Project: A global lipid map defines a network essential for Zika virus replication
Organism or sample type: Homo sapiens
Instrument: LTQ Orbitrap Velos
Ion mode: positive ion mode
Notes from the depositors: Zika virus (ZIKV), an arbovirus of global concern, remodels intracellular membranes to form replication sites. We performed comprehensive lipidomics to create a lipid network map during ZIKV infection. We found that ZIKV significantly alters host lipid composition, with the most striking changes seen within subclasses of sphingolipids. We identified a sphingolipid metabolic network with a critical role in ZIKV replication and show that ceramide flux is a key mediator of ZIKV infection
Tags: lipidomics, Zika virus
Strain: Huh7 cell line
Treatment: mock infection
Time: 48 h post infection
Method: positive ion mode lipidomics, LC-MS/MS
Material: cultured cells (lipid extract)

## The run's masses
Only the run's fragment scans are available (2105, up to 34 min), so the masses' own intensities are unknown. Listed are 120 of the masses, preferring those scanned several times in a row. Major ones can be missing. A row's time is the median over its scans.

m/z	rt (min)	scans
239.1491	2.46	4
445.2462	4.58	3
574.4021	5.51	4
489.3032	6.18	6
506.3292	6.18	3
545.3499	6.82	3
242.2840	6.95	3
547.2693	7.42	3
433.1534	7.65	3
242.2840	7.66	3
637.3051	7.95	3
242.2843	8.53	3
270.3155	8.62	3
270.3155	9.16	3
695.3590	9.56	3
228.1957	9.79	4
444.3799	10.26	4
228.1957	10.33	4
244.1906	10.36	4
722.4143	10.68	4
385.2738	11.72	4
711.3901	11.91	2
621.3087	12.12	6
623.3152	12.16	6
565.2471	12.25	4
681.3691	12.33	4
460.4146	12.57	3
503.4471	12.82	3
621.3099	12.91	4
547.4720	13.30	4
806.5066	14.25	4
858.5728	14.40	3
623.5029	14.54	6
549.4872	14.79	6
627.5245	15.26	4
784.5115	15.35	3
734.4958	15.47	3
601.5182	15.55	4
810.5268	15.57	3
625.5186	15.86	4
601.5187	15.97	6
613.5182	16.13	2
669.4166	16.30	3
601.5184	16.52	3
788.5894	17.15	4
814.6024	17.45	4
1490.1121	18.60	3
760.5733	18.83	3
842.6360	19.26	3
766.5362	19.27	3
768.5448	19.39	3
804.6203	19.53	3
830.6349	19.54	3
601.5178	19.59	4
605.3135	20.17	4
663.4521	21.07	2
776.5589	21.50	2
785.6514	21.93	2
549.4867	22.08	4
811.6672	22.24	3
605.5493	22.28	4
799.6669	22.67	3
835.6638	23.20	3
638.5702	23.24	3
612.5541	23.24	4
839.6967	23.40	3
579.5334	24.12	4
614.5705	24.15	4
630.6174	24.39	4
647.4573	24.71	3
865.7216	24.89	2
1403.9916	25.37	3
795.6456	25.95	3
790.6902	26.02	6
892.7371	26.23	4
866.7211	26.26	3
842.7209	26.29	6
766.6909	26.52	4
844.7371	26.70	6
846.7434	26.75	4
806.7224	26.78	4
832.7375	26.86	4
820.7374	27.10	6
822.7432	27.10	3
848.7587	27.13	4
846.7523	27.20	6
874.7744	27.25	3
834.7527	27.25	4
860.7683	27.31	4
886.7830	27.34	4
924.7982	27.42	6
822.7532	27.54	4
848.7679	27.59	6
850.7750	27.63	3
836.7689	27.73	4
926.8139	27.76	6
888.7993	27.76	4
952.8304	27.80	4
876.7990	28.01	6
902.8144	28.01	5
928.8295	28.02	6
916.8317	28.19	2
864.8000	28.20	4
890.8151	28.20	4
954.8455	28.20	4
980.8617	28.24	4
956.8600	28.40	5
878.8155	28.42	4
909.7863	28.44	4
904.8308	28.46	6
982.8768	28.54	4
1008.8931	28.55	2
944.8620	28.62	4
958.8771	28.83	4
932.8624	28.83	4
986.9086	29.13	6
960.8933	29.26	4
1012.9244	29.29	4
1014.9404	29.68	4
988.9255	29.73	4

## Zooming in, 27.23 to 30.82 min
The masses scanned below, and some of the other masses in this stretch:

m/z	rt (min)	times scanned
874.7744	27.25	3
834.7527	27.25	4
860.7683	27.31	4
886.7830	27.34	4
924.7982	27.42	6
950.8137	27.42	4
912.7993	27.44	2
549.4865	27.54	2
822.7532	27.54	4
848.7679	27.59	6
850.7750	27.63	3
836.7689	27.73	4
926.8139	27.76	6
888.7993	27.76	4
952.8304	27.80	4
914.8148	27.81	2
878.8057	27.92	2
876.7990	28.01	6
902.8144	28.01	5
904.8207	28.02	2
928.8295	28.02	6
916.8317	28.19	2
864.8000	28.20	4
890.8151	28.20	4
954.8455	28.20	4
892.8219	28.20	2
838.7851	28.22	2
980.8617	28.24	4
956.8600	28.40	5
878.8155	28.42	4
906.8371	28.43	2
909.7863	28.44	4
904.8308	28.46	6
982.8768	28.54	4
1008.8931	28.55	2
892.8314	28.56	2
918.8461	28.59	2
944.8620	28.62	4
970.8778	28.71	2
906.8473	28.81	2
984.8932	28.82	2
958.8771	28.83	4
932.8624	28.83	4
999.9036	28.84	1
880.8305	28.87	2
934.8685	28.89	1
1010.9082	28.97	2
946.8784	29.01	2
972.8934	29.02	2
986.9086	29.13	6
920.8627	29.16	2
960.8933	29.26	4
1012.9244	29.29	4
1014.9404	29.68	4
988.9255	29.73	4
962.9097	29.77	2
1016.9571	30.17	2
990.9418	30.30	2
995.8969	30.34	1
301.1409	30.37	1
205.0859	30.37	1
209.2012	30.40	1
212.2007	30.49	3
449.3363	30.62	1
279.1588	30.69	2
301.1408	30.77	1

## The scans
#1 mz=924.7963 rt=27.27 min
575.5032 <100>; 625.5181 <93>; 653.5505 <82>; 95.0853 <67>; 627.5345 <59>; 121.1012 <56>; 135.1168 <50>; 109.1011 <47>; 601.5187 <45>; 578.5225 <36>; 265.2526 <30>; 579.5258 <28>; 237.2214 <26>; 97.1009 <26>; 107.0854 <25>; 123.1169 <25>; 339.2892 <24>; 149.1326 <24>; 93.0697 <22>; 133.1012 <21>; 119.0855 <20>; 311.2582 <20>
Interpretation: [M+NH4]+ of TG 56:6, C59H102O6 (rule-based lipid annotation).
Fragment ions: 653.5505 C43H73O4+; 627.5345 C41H71O4+; 625.5181 C41H69O4+; 601.5187 C39H69O4+; 575.5032 C37H67O4+; 339.2892 C21H39O3+; 311.2582 C19H35O3+; 265.2526 C18H33O+; 237.2214 C16H29O+; 149.1326 C11H17+; 135.1168 C10H15+; 133.1012 C10H13+; 123.1169 C9H15+; 121.1012 C9H13+; 119.0855 C9H11+; 109.1011 C8H13+; 107.0854 C8H11+; 97.1009 C7H13+; 95.0853 C7H11+; 93.0697 C7H9+

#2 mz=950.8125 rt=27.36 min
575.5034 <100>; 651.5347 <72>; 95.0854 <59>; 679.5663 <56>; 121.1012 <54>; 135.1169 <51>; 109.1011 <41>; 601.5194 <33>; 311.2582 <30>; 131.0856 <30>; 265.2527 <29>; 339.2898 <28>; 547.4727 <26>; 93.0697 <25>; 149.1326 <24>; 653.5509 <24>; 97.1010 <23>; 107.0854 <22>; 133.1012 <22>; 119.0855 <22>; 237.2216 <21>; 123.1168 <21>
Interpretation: [M+NH4]+ of TG 58:7, C61H104O6 (rule-based lipid annotation).
Fragment ions: 679.5663 C45H75O4+; 653.5509 C43H73O4+; 651.5347 C43H71O4+; 601.5194 C39H69O4+; 575.5034 C37H67O4+; 547.4727 C35H63O4+; 339.2898 C21H39O3+; 311.2582 C19H35O3+; 265.2527 C18H33O+; 237.2216 C16H29O+; 149.1326 C11H17+; 135.1169 C10H15+; 133.1012 C10H13+; 131.0856 C10H11+; 123.1168 C9H15+; 121.1012 C9H13+; 119.0855 C9H11+; 109.1011 C8H13+; 107.0854 C8H11+; 97.1010 C7H13+; 95.0854 C7H11+; 93.0697 C7H9+

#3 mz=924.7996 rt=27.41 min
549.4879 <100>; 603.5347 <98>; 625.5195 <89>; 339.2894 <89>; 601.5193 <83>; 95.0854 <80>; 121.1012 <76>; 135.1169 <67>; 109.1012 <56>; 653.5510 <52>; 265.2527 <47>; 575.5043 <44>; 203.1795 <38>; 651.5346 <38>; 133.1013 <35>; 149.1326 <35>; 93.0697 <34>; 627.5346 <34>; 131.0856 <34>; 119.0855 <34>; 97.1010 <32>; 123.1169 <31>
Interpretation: Lipid: TG 56:6 (C59H102O6, [M+NH4]+). Only the total of carbons and double bonds is known.
Fragment ions: 653.5510 C43H73O4+; 651.5346 C43H71O4+; 627.5346 C41H71O4+; 625.5195 C41H69O4+; 603.5347 C39H71O4+; 601.5193 C39H69O4+; 575.5043 C37H67O4+; 549.4879 C35H65O4+; 339.2894 C21H39O3+; 265.2527 C18H33O+; 203.1795 C15H23+; 149.1326 C11H17+; 135.1169 C10H15+; 133.1013 C10H13+; 131.0856 C10H11+; 123.1169 C9H15+; 121.1012 C9H13+; 119.0855 C9H11+; 109.1012 C8H13+; 97.1010 C7H13+; 95.0854 C7H11+; 93.0697 C7H9+

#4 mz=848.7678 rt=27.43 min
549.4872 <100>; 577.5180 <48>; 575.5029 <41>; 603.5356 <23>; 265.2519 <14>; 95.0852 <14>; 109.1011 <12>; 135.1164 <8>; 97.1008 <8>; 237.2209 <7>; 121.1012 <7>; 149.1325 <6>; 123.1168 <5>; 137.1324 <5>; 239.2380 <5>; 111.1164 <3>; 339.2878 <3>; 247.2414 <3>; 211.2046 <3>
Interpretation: Lipid: TG 50:2 (C53H98O6, [M+NH4]+).
Fragment ions: 603.5356 C39H71O4+; 577.5180 C37H69O4+; 575.5029 C37H67O4+; 549.4872 C35H65O4+; 265.2519 C18H33O+; 239.2380 C16H31O+; 237.2209 C16H29O+; 149.1325 C11H17+; 137.1324 C10H17+; 135.1164 C10H15+; 123.1168 C9H15+; 121.1012 C9H13+; 109.1011 C8H13+; 97.1008 C7H13+; 95.0852 C7H11+

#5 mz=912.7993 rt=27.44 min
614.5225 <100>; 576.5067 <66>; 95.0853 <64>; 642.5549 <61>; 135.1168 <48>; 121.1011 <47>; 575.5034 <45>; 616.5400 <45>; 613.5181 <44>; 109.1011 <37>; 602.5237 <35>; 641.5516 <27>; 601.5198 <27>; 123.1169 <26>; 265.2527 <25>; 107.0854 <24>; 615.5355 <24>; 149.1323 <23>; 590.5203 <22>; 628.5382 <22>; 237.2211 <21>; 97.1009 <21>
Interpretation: [M+NH4]+ of TG 55:5, C58H102O6 (rule-based lipid annotation).
Fragment ions: 642.5549 C42H74O4+•; 641.5516 C42H73O4+; 616.5400 C40H72O4+•; 615.5355 C40H71O4+; 613.5181 C40H69O4+; 602.5237 C39H70O4+•; 601.5198 C39H69O4+; 575.5034 C37H67O4+; 265.2527 C18H33O+; 237.2211 C16H29O+; 149.1323 C11H17+; 135.1168 C10H15+; 123.1169 C9H15+; 121.1011 C9H13+; 109.1011 C8H13+; 107.0854 C8H11+; 97.1009 C7H13+; 95.0853 C7H11+

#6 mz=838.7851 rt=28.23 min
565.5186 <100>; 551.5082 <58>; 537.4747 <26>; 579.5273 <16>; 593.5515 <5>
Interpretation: Composition C52H104NO6+; not identified further. Estimated probability 0.99. Likely class: Glycerolipids.
Fragment ions: 593.5515 C38H73O4+; 565.5186 C36H69O4+

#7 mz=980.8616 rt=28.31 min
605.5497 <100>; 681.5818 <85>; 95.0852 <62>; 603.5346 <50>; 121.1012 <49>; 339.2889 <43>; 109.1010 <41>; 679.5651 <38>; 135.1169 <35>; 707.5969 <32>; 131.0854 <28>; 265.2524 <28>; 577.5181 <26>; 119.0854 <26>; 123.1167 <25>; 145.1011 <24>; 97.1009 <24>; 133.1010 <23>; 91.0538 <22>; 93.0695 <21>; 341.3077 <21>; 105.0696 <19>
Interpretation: Composition C63H114NO6+; not identified further. Estimated probability 1.00.
Fragment ions: 707.5969 C47H79O4+; 681.5818 C45H77O4+; 679.5651 C45H75O4+; 605.5497 C39H73O4+; 603.5346 C39H71O4+; 577.5181 C37H69O4+; 341.3077 C24H39N+•; 339.2889 C21H39O3+; 265.2524 C18H33O+; 145.1011 C11H13+; 135.1169 C10H15+; 133.1010 C10H13+; 131.0854 C10H11+; 123.1167 C9H15+; 121.1012 C9H13+; 119.0854 C9H11+; 109.1010 C8H13+; 105.0696 C8H9+; 97.1009 C7H13+; 95.0852 C7H11+; 93.0695 C7H9+; 91.0538 C7H7+

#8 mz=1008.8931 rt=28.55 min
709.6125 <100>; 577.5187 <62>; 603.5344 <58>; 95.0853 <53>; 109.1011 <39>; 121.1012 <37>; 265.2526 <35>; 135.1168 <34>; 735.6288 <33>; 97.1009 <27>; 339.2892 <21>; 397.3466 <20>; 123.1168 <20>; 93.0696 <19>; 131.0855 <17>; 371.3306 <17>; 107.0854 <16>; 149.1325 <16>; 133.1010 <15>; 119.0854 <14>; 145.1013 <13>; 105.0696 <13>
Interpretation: Level 3: TG 62:6 | C65H114O6 | [M+NH4]+.
Fragment ions: 735.6288 C49H83O4+; 709.6125 C47H81O4+; 603.5344 C39H71O4+; 577.5187 C37H69O4+; 397.3466 C28H45O+; 371.3306 C26H43O+; 339.2892 C21H39O3+; 265.2526 C18H33O+; 149.1325 C11H17+; 145.1013 C11H13+; 135.1168 C10H15+; 133.1010 C10H13+; 131.0855 C10H11+; 123.1168 C9H15+; 121.1012 C9H13+; 119.0854 C9H11+; 109.1011 C8H13+; 107.0854 C8H11+; 105.0696 C8H9+; 97.1009 C7H13+; 95.0853 C7H11+; 93.0696 C7H9+

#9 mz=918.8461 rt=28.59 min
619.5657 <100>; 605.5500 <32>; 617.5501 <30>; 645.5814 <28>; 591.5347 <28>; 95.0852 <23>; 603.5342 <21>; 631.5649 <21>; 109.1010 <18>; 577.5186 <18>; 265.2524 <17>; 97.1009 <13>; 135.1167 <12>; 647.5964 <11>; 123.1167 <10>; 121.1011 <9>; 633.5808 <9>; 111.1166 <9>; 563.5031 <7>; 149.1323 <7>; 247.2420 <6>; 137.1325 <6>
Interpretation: Lipid: TG 55:2 (C58H108O6, [M+NH4]+).
Fragment ions: 647.5964 C42H79O4+; 645.5814 C42H77O4+; 633.5808 C41H77O4+; 631.5649 C41H75O4+; 619.5657 C40H75O4+; 617.5501 C40H73O4+; 605.5500 C39H73O4+; 603.5342 C39H71O4+; 591.5347 C38H71O4+; 577.5186 C37H69O4+; 563.5031 C36H67O4+; 265.2524 C18H33O+; 247.2420 C18H31+; 149.1323 C11H17+; 137.1325 C10H17+; 135.1167 C10H15+; 123.1167 C9H15+; 121.1011 C9H13+; 111.1166 C8H15+; 109.1010 C8H13+; 97.1009 C7H13+; 95.0852 C7H11+

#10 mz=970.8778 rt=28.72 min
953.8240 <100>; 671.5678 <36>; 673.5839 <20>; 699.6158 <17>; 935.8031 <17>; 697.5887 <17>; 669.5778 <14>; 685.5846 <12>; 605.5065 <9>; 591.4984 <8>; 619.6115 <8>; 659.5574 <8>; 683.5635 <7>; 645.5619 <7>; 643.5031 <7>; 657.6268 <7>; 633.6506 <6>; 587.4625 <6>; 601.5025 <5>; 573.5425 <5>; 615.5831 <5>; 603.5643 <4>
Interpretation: Tentative composition C62H116NO6+. Some main peaks are unassigned, so the spectrum may be mixed.

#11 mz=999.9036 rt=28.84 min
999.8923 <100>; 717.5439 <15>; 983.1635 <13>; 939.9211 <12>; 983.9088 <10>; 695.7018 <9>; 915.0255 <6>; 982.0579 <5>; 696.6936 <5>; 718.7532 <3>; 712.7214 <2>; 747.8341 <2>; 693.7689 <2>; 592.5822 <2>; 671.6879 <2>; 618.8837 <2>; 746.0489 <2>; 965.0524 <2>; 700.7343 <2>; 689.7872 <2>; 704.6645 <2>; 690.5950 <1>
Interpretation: Tentative composition C63H119N2O6+. This ion alone may not settle the call.

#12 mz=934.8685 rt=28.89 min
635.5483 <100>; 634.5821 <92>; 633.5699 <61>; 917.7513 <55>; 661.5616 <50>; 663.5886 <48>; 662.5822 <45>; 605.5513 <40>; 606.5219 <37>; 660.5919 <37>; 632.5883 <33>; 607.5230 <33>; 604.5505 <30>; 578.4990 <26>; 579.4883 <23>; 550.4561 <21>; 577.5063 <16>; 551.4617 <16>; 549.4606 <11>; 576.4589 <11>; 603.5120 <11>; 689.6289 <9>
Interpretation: Tentative composition C59H114NO6+. What was isolated is the M+2 isotope of that ion. Estimated probability 0.69.

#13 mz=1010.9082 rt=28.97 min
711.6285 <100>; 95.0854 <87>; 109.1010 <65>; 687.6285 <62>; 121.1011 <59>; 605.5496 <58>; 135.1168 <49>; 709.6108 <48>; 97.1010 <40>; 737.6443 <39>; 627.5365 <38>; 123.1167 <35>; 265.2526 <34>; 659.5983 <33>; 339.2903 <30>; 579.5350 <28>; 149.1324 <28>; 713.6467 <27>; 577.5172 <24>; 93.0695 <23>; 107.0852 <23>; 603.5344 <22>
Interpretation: [M+NH4]+ of TG 62:5, C65H116O6 (rule-based lipid annotation).
Fragment ions: 737.6443 C49H85O4+; 713.6467 C47H85O4+; 711.6285 C47H83O4+; 709.6108 C47H81O4+; 687.6285 C45H83O4+; 659.5983 C43H79O4+; 627.5365 C41H71O4+; 605.5496 C39H73O4+; 603.5344 C39H71O4+; 579.5350 C37H71O4+; 577.5172 C37H69O4+; 339.2903 C21H39O3+; 265.2526 C18H33O+; 149.1324 C11H17+; 135.1168 C10H15+; 123.1167 C9H15+; 121.1011 C9H13+; 109.1010 C8H13+; 107.0852 C8H11+; 97.1010 C7H13+; 95.0854 C7H11+; 93.0695 C7H9+

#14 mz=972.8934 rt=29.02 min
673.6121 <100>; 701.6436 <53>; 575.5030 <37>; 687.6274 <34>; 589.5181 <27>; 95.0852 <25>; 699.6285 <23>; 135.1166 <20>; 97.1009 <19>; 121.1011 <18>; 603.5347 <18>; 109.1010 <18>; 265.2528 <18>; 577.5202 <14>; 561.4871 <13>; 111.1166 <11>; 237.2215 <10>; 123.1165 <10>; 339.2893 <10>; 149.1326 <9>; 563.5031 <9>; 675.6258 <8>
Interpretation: [M+NH4]+ of TG 59:3, C62H114O6 (rule-based lipid annotation).
Fragment ions: 701.6436 C46H85O4+; 699.6285 C46H83O4+; 687.6274 C45H83O4+; 675.6258 C44H83O4+; 673.6121 C44H81O4+; 603.5347 C39H71O4+; 589.5181 C38H69O4+; 577.5202 C37H69O4+; 575.5030 C37H67O4+; 563.5031 C36H67O4+; 561.4871 C36H65O4+; 339.2893 C21H39O3+; 265.2528 C18H33O+; 237.2215 C16H29O+; 149.1326 C11H17+; 135.1166 C10H15+; 123.1165 C9H15+; 121.1011 C9H13+; 111.1166 C8H15+; 109.1010 C8H13+; 97.1009 C7H13+; 95.0852 C7H11+

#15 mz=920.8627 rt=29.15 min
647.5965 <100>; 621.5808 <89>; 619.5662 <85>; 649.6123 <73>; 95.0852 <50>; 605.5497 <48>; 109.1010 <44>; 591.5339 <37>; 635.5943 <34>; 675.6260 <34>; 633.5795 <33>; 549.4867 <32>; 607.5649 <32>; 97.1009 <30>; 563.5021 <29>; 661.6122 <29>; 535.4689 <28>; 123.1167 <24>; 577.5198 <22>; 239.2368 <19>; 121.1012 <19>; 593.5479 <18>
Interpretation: Lipid: TG 55:1 (C58H110O6, [M+NH4]+).
Fragment ions: 675.6260 C44H83O4+; 661.6122 C43H81O4+; 649.6123 C42H81O4+; 647.5965 C42H79O4+; 635.5943 C41H79O4+; 633.5795 C41H77O4+; 621.5808 C40H77O4+; 619.5662 C40H75O4+; 607.5649 C39H75O4+; 605.5497 C39H73O4+; 593.5479 C38H73O4+; 591.5339 C38H71O4+; 577.5198 C37H69O4+; 563.5021 C36H67O4+; 549.4867 C35H65O4+; 239.2368 C16H31O+; 123.1167 C9H15+; 121.1012 C9H13+; 109.1010 C8H13+; 97.1009 C7H13+; 95.0852 C7H11+

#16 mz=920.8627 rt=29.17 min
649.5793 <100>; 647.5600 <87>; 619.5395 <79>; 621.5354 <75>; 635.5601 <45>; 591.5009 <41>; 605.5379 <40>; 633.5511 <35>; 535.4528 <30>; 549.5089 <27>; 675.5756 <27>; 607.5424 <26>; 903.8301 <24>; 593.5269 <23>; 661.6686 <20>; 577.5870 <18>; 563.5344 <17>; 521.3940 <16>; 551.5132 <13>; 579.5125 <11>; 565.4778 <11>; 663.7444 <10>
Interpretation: Tentative composition C58H114NO6+.

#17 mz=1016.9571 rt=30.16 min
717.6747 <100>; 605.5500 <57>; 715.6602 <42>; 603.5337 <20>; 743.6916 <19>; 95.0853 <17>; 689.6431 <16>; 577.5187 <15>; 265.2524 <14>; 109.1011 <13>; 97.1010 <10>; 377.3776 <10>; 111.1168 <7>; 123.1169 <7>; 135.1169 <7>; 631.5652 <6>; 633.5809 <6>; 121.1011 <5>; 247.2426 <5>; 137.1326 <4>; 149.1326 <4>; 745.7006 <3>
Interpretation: Level 3: TG 62:2 | C65H122O6 | [M+NH4]+.
Fragment ions: 743.6916 C49H91O4+; 717.6747 C47H89O4+; 715.6602 C47H87O4+; 689.6431 C45H85O4+; 633.5809 C41H77O4+; 631.5652 C41H75O4+; 605.5500 C39H73O4+; 603.5337 C39H71O4+; 577.5187 C37H69O4+; 377.3776 C26H49O+; 265.2524 C18H33O+; 247.2426 C18H31+; 137.1326 C10H17+; 135.1169 C10H15+; 123.1169 C9H15+; 121.1011 C9H13+; 111.1168 C8H15+; 109.1011 C8H13+; 97.1010 C7H13+; 95.0853 C7H11+

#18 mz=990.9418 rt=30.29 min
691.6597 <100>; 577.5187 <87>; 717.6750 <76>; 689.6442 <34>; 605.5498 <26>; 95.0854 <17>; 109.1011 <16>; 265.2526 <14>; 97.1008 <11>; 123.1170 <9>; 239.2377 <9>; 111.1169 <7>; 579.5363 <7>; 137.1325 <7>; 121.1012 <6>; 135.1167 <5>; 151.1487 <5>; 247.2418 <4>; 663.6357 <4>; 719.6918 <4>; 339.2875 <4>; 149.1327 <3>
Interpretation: Level 3: TG 60:1 | C63H120O6 | [M+NH4]+.
Fragment ions: 717.6750 C47H89O4+; 691.6597 C45H87O4+; 689.6442 C45H85O4+; 605.5498 C39H73O4+; 579.5363 C37H71O4+; 577.5187 C37H69O4+; 265.2526 C18H33O+; 247.2418 C18H31+; 239.2377 C16H31O+; 151.1487 C11H19+; 137.1325 C10H17+; 135.1167 C10H15+; 123.1170 C9H15+; 121.1012 C9H13+; 111.1169 C8H15+; 109.1011 C8H13+; 97.1008 C7H13+; 95.0854 C7H11+

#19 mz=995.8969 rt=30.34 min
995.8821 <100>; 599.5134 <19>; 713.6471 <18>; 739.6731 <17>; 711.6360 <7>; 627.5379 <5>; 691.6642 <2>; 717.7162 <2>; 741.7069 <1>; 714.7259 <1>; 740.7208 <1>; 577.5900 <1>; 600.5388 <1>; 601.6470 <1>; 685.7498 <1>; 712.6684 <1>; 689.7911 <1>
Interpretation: Comes out with scan 18, and together they fit one molecule, C63H120O6, as [M+NH4]+ there and [M+Na]+ here. That would make the ion C63H120NaO6+.

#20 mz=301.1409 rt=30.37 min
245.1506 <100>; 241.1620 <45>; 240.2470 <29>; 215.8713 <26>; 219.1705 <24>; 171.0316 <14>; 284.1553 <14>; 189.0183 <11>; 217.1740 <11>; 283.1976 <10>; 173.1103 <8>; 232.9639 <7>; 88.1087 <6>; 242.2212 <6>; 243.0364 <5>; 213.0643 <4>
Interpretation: Tentative composition C16H22NaO4+.

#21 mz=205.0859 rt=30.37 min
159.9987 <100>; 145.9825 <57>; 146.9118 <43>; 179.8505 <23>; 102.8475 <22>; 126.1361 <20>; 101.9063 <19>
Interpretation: Tentative composition C12H13O3+. A better scan would help confirm this.

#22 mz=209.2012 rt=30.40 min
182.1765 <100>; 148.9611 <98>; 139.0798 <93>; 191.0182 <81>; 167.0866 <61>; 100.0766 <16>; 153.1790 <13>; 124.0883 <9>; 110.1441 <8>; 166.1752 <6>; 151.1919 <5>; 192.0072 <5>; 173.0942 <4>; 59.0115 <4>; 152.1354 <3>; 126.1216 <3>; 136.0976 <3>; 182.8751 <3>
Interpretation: Tentative composition C13H25N2+. A better scan would help confirm this. Some main peaks are unassigned, so the spectrum may be mixed.

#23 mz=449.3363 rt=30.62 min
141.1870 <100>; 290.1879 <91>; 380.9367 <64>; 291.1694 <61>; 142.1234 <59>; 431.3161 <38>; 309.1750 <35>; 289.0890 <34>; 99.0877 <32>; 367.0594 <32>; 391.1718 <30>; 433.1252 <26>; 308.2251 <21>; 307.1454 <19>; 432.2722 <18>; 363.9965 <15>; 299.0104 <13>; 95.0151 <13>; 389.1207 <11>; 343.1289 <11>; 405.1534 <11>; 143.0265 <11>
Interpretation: Tentative composition C26H45N2O4+. Some main peaks are unassigned, so the spectrum may be mixed.

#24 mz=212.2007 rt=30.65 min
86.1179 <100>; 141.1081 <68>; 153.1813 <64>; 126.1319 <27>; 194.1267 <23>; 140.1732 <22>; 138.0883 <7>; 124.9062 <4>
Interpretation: Tentative composition C13H26NO+. A better scan would help confirm this. Some main peaks are unassigned, so the spectrum may be mixed.

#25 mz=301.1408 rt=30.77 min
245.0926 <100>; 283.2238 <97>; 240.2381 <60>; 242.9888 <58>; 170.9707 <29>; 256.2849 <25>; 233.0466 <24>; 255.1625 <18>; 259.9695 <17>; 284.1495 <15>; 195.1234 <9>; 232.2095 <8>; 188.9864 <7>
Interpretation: Tentative composition C16H22NaO4+. A better scan would help confirm this.

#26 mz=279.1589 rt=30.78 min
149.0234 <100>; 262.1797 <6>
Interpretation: C16H23O4+; most likely C16H22O4 as [M+H]+. No structure assigned. Estimated probability 0.98.
Fragment ions: 149.0234 C8H5O3+

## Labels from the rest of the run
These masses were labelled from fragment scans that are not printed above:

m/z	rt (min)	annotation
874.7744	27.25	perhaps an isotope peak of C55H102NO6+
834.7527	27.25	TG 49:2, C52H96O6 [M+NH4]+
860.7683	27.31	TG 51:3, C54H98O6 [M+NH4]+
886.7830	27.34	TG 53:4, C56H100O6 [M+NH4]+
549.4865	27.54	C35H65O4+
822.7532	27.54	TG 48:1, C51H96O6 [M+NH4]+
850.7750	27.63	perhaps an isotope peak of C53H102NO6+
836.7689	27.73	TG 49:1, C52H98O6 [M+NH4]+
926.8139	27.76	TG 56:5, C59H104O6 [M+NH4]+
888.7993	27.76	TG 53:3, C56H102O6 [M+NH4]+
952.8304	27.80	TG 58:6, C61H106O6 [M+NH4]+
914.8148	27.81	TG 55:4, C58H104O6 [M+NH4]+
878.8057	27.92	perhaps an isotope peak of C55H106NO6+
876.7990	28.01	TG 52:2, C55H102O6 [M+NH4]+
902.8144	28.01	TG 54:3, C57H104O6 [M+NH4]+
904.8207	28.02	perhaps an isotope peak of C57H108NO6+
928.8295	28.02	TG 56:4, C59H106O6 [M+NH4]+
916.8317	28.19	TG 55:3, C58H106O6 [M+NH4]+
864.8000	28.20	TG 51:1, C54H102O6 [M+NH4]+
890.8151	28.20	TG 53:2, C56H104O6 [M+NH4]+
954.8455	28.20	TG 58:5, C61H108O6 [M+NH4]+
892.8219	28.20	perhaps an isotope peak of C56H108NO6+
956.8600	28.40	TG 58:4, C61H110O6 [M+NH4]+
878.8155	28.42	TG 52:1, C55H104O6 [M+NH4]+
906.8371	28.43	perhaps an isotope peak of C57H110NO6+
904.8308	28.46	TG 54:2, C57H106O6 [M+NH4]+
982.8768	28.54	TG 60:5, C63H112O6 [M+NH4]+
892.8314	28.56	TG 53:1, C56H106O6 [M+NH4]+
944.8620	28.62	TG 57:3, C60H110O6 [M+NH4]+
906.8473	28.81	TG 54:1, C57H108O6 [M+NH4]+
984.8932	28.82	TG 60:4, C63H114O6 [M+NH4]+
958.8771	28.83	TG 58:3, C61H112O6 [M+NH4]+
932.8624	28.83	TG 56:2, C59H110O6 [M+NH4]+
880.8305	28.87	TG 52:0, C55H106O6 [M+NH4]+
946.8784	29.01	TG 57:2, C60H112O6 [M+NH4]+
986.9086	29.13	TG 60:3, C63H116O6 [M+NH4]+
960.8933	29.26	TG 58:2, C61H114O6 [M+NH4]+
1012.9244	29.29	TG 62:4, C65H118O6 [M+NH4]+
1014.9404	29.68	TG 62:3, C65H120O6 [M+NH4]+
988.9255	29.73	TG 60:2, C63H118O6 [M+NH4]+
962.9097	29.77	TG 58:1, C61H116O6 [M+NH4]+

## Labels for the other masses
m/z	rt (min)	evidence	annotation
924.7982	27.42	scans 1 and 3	TG 56:6, C59H102O6 [M+NH4]+
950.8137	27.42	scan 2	TG 58:7, C61H104O6 [M+NH4]+
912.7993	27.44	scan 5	TG 55:5, C58H102O6 [M+NH4]+
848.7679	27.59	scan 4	TG 50:2, C53H98O6 [M+NH4]+
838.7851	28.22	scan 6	C52H104NO6+
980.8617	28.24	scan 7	C63H114NO6+
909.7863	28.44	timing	probably [M+Na]+ of the molecule that gives 904.8308 (TG 54:2)
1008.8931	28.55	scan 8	TG 62:6, C65H114O6 [M+NH4]+
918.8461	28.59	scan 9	TG 55:2, C58H108O6 [M+NH4]+
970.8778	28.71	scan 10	tentatively C62H116NO6+ (the spectrum may be mixed)
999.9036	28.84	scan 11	tentatively C63H119N2O6+
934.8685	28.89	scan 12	perhaps an isotope peak of C59H114NO6+
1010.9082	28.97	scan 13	TG 62:5, C65H116O6 [M+NH4]+
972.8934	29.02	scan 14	TG 59:3, C62H114O6 [M+NH4]+
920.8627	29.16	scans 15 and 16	TG 55:1, C58H110O6 [M+NH4]+
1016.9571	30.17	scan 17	TG 62:2, C65H122O6 [M+NH4]+
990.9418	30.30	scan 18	TG 60:1, C63H120O6 [M+NH4]+
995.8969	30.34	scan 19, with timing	probably [M+Na]+ of the molecule that gives 990.9418 (TG 60:1)
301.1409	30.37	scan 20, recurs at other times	tentatively C16H22NaO4+ (perhaps background, or a peak's tail)
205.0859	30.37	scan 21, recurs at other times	tentatively C12H13O3+ (perhaps background, or a peak's tail)
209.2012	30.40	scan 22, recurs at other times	tentatively C13H25N2+ (the spectrum may be mixed) (perhaps background, or a peak's tail)
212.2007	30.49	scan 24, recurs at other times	tentatively C13H26NO+ (the spectrum may be mixed) (perhaps background, or a peak's tail)
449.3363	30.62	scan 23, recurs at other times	tentatively C26H45N2O4+ (the spectrum may be mixed) (perhaps background, or a peak's tail)
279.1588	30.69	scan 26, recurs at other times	probably C16H22O4 [M+H]+ (perhaps background, or a peak's tail)
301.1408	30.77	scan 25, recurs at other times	tentatively C16H22NaO4+ (perhaps background, or a peak's tail)

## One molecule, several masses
- At 28.46 min, 2 masses probably come from one molecule, TG 54:2 (C57H106O6): 904.8308 [M+NH4]+ and 909.7863 [M+Na]+.
- At 30.30 min, 2 masses probably come from one molecule, TG 60:1 (C63H120O6): 990.9418 [M+NH4]+ and 995.8969 [M+Na]+.